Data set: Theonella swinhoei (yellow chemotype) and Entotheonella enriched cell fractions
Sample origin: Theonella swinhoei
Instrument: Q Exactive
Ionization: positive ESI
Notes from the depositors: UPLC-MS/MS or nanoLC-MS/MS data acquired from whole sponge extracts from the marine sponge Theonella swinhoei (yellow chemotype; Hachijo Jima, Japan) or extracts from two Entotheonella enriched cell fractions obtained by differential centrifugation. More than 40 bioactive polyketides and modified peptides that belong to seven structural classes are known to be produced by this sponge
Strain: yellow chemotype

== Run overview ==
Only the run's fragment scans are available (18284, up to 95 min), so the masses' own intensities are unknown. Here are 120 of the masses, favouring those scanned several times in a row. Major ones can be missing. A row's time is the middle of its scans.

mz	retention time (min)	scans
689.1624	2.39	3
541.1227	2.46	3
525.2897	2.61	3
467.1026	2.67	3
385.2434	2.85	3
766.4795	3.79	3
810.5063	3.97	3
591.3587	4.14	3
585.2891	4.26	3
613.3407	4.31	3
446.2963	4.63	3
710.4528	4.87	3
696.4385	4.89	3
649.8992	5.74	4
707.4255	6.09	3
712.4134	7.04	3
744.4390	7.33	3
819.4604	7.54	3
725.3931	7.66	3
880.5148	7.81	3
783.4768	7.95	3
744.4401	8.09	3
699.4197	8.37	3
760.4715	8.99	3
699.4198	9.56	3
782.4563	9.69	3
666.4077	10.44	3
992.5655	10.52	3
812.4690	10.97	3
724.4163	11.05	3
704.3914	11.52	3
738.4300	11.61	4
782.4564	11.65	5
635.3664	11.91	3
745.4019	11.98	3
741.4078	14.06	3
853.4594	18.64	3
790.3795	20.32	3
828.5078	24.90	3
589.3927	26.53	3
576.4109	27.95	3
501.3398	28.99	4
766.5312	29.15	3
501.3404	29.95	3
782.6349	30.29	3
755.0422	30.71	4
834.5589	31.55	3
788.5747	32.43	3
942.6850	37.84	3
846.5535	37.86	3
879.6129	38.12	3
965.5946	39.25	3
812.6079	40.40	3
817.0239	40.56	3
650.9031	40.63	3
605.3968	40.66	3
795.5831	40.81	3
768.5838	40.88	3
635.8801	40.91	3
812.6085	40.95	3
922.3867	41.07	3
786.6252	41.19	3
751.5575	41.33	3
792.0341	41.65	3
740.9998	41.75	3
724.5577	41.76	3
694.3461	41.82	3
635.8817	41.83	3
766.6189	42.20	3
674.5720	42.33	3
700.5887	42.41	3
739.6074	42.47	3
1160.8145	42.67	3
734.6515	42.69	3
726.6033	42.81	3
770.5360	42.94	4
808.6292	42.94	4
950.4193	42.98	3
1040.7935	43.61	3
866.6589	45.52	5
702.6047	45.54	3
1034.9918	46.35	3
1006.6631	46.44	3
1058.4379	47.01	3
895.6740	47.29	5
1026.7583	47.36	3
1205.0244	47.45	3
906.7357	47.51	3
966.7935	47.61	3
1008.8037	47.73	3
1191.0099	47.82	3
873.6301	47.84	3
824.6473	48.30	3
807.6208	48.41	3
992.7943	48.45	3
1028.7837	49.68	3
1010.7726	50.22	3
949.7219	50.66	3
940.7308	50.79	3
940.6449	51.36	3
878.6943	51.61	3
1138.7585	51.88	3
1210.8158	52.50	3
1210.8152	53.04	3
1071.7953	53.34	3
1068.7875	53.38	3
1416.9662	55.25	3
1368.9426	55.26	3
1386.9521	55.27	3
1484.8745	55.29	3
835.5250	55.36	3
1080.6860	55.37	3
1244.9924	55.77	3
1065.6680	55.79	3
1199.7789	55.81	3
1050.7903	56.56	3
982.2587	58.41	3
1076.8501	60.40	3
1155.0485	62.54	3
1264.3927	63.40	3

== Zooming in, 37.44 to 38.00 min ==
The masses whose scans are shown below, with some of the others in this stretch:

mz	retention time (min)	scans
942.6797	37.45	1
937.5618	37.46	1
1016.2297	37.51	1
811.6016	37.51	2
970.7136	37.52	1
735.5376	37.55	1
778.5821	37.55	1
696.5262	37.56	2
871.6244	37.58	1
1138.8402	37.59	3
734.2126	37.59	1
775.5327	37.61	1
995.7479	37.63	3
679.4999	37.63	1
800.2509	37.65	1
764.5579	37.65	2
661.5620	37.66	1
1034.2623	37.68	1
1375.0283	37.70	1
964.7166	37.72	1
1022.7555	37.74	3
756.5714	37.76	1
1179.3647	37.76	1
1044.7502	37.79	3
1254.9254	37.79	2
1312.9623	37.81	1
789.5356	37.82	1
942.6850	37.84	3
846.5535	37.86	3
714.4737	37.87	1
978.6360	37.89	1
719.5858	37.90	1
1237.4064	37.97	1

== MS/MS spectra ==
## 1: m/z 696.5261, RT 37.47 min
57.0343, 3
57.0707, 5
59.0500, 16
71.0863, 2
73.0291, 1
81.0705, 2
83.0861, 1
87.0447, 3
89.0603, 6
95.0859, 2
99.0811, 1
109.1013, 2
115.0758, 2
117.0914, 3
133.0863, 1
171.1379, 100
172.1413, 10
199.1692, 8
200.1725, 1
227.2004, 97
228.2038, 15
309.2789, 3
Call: [M+NH4]+ of C36H70O11; a weak lead is CCCCCCCCCCCC(=O)OCCOCCOCCOCCOCCOCCOCCOCCOC(=O)CCCCCCC or something close to it. Estimated probability 0.53.
Assigned peaks: 227.2004 C14H27O2+; 199.1692 C12H23O2+; 171.1379 C10H19O2+; 89.0603 C4H9O2+; 59.0500 C3H7O+; 57.0707 C4H9+
Possible structures for C36H70O11 [M+NH4]+ (probability): 36% CCCCCCCCCCCC(=O)OCCOCCOCCOCCOCCOCCOCCOCCOC(=O)CCCCCCC; 13% CCCCCCCCCCCC(=O)OCCOCCOCCOCCOCCOCCOCCOCCOC(=O)C(CC)CCCC; 51% other

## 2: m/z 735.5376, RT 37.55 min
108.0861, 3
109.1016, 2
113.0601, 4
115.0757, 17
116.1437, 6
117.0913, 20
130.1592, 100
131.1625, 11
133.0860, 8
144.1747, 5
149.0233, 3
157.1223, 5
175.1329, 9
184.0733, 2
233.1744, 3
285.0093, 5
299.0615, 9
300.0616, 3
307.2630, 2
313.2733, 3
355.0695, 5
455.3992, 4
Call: Low-mass fragments fit 144.1747 C9H22N+, 130.1592 C8H20N+, 116.1437 C7H18N+. Formula: undetermined. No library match.

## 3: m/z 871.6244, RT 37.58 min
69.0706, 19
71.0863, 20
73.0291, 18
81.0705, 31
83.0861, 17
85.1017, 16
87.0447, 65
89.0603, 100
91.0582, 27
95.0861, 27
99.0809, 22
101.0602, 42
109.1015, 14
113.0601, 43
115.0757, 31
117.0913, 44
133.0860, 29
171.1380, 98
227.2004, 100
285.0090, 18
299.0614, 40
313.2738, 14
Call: Low-mass fragments fit 89.0603 C4H9O2+, 87.0447 C4H7O2+, 85.1017 C6H13+, 83.0861 C6H11+, 81.0705 C6H9+, 73.0291 C3H5O2+, 71.0863 C5H11+, 69.0706 C5H9+. Formula: undetermined. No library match.

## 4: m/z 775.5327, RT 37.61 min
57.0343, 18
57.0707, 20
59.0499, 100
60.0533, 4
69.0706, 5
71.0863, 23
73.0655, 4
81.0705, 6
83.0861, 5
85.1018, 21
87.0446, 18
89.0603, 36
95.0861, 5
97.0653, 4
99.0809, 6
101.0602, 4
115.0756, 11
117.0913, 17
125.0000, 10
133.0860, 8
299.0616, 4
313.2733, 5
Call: Low-mass fragments fit 89.0603 C4H9O2+, 87.0446 C4H7O2+, 85.1018 C6H13+, 83.0861 C6H11+, 71.0863 C5H11+, 59.0499 C3H7O+, 57.0707 C4H9+, 57.0343 C3H5O+. Formula: undetermined. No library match.

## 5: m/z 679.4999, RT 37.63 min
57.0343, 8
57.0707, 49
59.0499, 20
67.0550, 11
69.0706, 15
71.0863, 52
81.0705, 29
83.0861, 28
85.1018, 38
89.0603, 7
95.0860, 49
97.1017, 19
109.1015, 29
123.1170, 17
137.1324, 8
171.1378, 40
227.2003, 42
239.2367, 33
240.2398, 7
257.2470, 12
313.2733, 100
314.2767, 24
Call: The ion is C36H71O11+. Another ion of the same compound would help confirm this. Estimated probability 0.94.
Assigned peaks: 313.2733 C19H37O3+; 257.2470 C16H33O2+; 239.2367 C16H31O+; 227.2003 C14H27O2+; 171.1378 C10H19O2+; 137.1324 C10H17+; 123.1170 C9H15+; 109.1015 C8H13+; 97.1017 C7H13+; 95.0860 C7H11+; 89.0603 C4H9O2+; 85.1018 C6H13+; 83.0861 C6H11+; 81.0705 C6H9+; 71.0863 C5H11+; 69.0706 C5H9+; 67.0550 C5H7+; 59.0499 C3H7O+; 57.0707 C4H9+; 57.0343 C3H5O+

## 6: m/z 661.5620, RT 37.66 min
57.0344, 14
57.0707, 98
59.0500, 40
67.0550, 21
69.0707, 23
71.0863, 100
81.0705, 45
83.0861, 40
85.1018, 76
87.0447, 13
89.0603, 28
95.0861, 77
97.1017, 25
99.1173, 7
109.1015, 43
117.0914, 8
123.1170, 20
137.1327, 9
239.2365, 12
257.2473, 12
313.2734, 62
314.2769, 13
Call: Ion formula probably C38H77O8+. Estimated probability 0.78.
Assigned peaks: 313.2734 C19H37O3+; 257.2473 C16H33O2+; 239.2365 C16H31O+; 137.1327 C10H17+; 123.1170 C9H15+; 117.0914 C6H13O2+; 109.1015 C8H13+; 99.1173 C7H15+; 97.1017 C7H13+; 95.0861 C7H11+; 87.0447 C4H7O2+; 85.1018 C6H13+; 83.0861 C6H11+; 81.0705 C6H9+; 71.0863 C5H11+; 69.0707 C5H9+; 67.0550 C5H7+; 59.0500 C3H7O+; 57.0707 C4H9+; 57.0344 C3H5O+

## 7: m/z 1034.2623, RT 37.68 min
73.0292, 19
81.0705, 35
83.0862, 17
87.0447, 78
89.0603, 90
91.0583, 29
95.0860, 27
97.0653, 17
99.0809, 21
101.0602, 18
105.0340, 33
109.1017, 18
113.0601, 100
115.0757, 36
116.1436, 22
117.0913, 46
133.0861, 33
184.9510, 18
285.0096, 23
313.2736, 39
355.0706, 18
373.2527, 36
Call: Low-mass fragments fit 116.1436 C7H18N+, 89.0603 C4H9O2+, 87.0447 C4H7O2+, 83.0862 C6H11+, 81.0705 C6H9+, 73.0292 C3H5O2+. Formula: undetermined. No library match.

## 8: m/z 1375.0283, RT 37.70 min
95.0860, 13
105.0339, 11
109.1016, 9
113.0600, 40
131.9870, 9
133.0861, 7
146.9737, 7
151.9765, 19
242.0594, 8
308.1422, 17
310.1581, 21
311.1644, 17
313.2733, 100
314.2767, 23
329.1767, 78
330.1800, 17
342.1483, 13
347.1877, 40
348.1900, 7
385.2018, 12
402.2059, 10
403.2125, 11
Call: [2M+NH4]+ of C36H70O11; a weak lead is CCCCCCCCCCCC(=O)OCCOCCOCCOCCOCCOCCOCCOCCOC(=O)CCCCCCC or something close to it. Another ion of the same compound would help confirm this. Estimated probability 0.53.
Assigned peaks: 403.2125 C23H31O6+; 402.2059 C26H28NO3+; 385.2018 C23H29O5+; 347.1877 C20H27O5+; 342.1483 C23H20NO2+; 329.1767 C20H25O4+; 313.2733 C19H37O3+; 311.1644 C20H23O3+; 113.0600 C6H9O2+; 109.1016 C8H13+; 105.0339 C7H5O+; 95.0860 C7H11+

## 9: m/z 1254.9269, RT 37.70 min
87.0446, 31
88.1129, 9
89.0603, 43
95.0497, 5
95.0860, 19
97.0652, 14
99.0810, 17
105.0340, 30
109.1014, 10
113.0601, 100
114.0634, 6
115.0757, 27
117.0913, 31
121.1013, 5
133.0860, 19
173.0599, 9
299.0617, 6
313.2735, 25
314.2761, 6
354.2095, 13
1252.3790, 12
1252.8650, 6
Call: Low-mass fragments fit 89.0603 C4H9O2+, 88.1129 C5H14N+, 87.0446 C4H7O2+. Formula: undetermined. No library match.

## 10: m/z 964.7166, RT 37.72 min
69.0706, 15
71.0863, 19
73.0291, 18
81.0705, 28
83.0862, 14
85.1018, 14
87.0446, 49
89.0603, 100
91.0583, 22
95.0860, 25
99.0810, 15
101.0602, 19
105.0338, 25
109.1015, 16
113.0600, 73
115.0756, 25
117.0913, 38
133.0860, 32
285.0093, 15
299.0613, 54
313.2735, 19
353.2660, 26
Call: Ion formula probably C48H102NO17+. The call may need more than this one scan. Estimated probability 0.60.
Assigned peaks: 313.2735 C19H37O3+; 285.0093 C7H9O12+; 117.0913 C6H13O2+; 115.0756 C6H11O2+; 113.0600 C6H9O2+; 109.1015 C8H13+; 105.0338 C7H5O+; 101.0602 C5H9O2+; 99.0810 C6H11O+; 95.0860 C7H11+; 89.0603 C4H9O2+; 87.0446 C4H7O2+; 85.1018 C6H13+; 83.0862 C6H11+; 81.0705 C6H9+; 73.0291 C3H5O2+; 71.0863 C5H11+; 69.0706 C5H9+
Possible structures for C48H98O17 [M+NH4]+ (probability): 10% CCCCCCCCCCOCC(C)OCC(C)OCC(C)OCC(C)OCC(C)OCC(C)OCCOCCOCCOCCOCCOCCOCCOCCOCCOCCO (in silico); 90% other

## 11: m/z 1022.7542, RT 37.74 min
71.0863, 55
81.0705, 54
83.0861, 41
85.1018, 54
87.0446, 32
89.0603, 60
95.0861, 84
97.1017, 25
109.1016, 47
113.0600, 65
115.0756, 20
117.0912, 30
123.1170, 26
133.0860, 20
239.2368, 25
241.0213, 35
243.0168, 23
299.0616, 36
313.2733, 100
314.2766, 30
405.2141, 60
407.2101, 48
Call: Ion formula probably C51H108NO18+. The call may need more than this one scan. Estimated probability 0.61.
Assigned peaks: 407.2101 C22H31O7+; 405.2141 C19H33O9+; 313.2733 C19H37O3+; 241.0213 C6H9O10+; 239.2368 C16H31O+; 123.1170 C9H15+; 117.0912 C6H13O2+; 115.0756 C6H11O2+; 113.0600 C6H9O2+; 109.1016 C8H13+; 97.1017 C7H13+; 95.0861 C7H11+; 89.0603 C4H9O2+; 87.0446 C4H7O2+; 85.1018 C6H13+; 83.0861 C6H11+; 81.0705 C6H9+; 71.0863 C5H11+

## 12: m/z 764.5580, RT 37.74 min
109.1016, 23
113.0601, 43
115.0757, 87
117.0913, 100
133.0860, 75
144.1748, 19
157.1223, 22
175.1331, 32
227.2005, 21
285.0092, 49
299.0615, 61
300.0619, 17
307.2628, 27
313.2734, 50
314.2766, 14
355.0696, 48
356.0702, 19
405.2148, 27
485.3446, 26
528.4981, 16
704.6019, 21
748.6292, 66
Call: Low-mass fragments fit 144.1748 C9H22N+. Formula: undetermined. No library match.

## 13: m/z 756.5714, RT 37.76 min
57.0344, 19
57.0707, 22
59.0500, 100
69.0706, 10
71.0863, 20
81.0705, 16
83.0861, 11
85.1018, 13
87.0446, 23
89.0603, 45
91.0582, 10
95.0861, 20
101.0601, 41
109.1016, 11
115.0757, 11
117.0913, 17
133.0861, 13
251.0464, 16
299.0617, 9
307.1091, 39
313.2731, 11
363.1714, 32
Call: Low-mass fragments fit 89.0603 C4H9O2+, 87.0446 C4H7O2+, 85.1018 C6H13+, 83.0861 C6H11+, 71.0863 C5H11+, 69.0706 C5H9+, 59.0500 C3H7O+, 57.0707 C4H9+, 57.0344 C3H5O+. Formula: undetermined. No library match.

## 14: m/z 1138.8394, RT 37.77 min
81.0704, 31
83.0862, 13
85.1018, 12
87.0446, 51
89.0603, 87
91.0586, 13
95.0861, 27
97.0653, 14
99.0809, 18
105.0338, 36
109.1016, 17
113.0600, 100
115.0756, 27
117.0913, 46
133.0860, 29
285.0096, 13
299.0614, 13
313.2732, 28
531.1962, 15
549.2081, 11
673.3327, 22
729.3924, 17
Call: Low-mass fragments fit 89.0603 C4H9O2+, 87.0446 C4H7O2+, 85.1018 C6H13+, 83.0862 C6H11+. Formula: undetermined. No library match.

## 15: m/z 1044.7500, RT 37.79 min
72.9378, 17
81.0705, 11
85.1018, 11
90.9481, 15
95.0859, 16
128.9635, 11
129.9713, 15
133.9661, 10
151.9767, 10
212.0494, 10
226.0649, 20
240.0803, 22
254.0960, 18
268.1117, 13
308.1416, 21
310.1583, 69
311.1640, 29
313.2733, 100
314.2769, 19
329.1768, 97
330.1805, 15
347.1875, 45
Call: Low-mass fragments fit 85.1018 C6H13+, 81.0705 C6H9+. Formula: undetermined. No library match.

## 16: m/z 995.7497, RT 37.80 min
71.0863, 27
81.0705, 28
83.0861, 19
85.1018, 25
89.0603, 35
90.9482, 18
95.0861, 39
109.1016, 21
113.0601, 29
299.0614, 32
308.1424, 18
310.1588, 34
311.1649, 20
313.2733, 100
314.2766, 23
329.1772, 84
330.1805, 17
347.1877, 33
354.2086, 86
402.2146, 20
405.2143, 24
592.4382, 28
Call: Low-mass fragments fit 89.0603 C4H9O2+, 85.1018 C6H13+, 83.0861 C6H11+, 81.0705 C6H9+, 71.0863 C5H11+. Formula: undetermined. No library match.

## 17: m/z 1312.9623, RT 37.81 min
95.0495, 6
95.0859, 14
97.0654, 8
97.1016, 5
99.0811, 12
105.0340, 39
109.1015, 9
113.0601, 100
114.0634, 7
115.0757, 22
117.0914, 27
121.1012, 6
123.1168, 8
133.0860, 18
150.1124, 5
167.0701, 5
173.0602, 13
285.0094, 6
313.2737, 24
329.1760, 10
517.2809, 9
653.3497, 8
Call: Low-mass fragments fit 150.1124 C6H16NO3+, 97.1016 C7H13+. Formula: undetermined. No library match.

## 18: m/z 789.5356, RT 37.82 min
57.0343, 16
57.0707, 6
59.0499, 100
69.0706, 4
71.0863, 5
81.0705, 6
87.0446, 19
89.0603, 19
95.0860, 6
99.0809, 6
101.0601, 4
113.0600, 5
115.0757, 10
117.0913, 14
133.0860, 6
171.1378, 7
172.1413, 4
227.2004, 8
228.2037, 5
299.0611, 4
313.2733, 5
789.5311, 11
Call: Low-mass fragments fit 89.0603 C4H9O2+, 87.0446 C4H7O2+, 81.0705 C6H9+, 71.0863 C5H11+, 59.0499 C3H7O+, 57.0707 C4H9+, 57.0343 C3H5O+. Formula: undetermined. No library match.

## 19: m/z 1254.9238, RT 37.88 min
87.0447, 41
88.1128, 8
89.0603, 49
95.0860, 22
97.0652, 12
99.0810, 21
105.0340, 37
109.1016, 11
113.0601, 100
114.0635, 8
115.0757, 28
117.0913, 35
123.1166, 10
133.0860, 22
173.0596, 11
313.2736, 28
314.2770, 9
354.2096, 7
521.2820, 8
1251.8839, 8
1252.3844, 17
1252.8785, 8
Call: Low-mass fragments fit 89.0603 C4H9O2+, 88.1128 C5H14N+, 87.0447 C4H7O2+. Formula: undetermined. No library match.

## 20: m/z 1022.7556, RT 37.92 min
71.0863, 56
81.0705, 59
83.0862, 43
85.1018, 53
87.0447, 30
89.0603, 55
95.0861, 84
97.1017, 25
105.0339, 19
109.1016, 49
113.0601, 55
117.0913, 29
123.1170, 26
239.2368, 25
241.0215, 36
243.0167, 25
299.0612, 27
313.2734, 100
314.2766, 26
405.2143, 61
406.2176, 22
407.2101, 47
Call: Ion formula probably C51H108NO18+. The call may need more than this one scan. Estimated probability 0.59.
Assigned peaks: 407.2101 C22H31O7+; 405.2143 C19H33O9+; 313.2734 C19H37O3+; 241.0215 C6H9O10+; 239.2368 C16H31O+; 123.1170 C9H15+; 117.0913 C6H13O2+; 113.0601 C6H9O2+; 109.1016 C8H13+; 105.0339 C7H5O+; 97.1017 C7H13+; 95.0861 C7H11+; 89.0603 C4H9O2+; 87.0447 C4H7O2+; 85.1018 C6H13+; 83.0862 C6H11+; 81.0705 C6H9+; 71.0863 C5H11+

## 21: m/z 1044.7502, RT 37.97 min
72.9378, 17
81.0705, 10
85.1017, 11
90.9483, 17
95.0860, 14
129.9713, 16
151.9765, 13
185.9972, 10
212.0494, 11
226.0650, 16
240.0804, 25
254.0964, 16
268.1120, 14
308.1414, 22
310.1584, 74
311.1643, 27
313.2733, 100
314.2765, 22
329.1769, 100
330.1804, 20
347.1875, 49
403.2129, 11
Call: Low-mass fragments fit 85.1017 C6H13+, 81.0705 C6H9+. Formula: undetermined. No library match.

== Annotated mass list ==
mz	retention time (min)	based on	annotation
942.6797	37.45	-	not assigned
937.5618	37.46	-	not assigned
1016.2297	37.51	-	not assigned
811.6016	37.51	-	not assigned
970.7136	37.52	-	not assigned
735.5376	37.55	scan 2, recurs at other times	not assigned (perhaps background, or a peak's tail)
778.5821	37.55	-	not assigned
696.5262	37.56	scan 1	tentatively CCCCCCCCCCCC(=O)OCCOCCOCCOCCOCCOCCOCCOCCOC(=O)CCCCCCC or an isomer, C36H70O11 [M+NH4]+, usually a lab contaminant
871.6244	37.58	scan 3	not assigned
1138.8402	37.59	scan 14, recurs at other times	not assigned (perhaps background, or a peak's tail)
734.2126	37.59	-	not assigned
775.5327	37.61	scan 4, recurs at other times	not assigned (perhaps background, or a peak's tail)
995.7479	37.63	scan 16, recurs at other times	not assigned (perhaps background, or a peak's tail)
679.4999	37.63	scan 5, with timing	probably [M+H]+ of the molecule that gives 1375.0283 (C36H70O11), usually a lab contaminant
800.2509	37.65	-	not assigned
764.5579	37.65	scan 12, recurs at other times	not assigned (perhaps background, or a peak's tail)
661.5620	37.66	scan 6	tentatively C38H77O8+
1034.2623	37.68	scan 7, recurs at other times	not assigned (perhaps background, or a peak's tail)
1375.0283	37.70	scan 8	tentatively CCCCCCCCCCCC(=O)OCCOCCOCCOCCOCCOCCOCCOCCOC(=O)CCCCCCC or an isomer, C36H70O11 [2M+NH4]+, usually a lab contaminant
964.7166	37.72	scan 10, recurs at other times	tentatively C48H102NO17+ (perhaps background, or a peak's tail)
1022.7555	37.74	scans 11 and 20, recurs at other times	tentatively C51H108NO18+ (perhaps background, or a peak's tail)
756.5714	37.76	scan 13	not assigned
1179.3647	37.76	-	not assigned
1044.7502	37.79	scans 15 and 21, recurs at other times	not assigned (perhaps background, or a peak's tail)
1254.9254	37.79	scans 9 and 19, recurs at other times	not assigned (perhaps background, or a peak's tail)
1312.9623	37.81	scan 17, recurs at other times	not assigned (perhaps background, or a peak's tail)
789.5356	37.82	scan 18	not assigned
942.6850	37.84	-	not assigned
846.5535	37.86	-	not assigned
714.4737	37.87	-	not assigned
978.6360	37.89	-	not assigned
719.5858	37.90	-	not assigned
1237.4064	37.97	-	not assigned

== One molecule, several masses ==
- At 37.70 min, 2 masses probably come from one molecule, tentatively CCCCCCCCCCCC(=O)OCCOCCOCCOCCOCCOCCOCCOCCOC(=O)CCCCCCC or an isomer (C36H70O11), usually a lab contaminant: 1375.0283 [2M+NH4]+ and 679.4999 [M+H]+.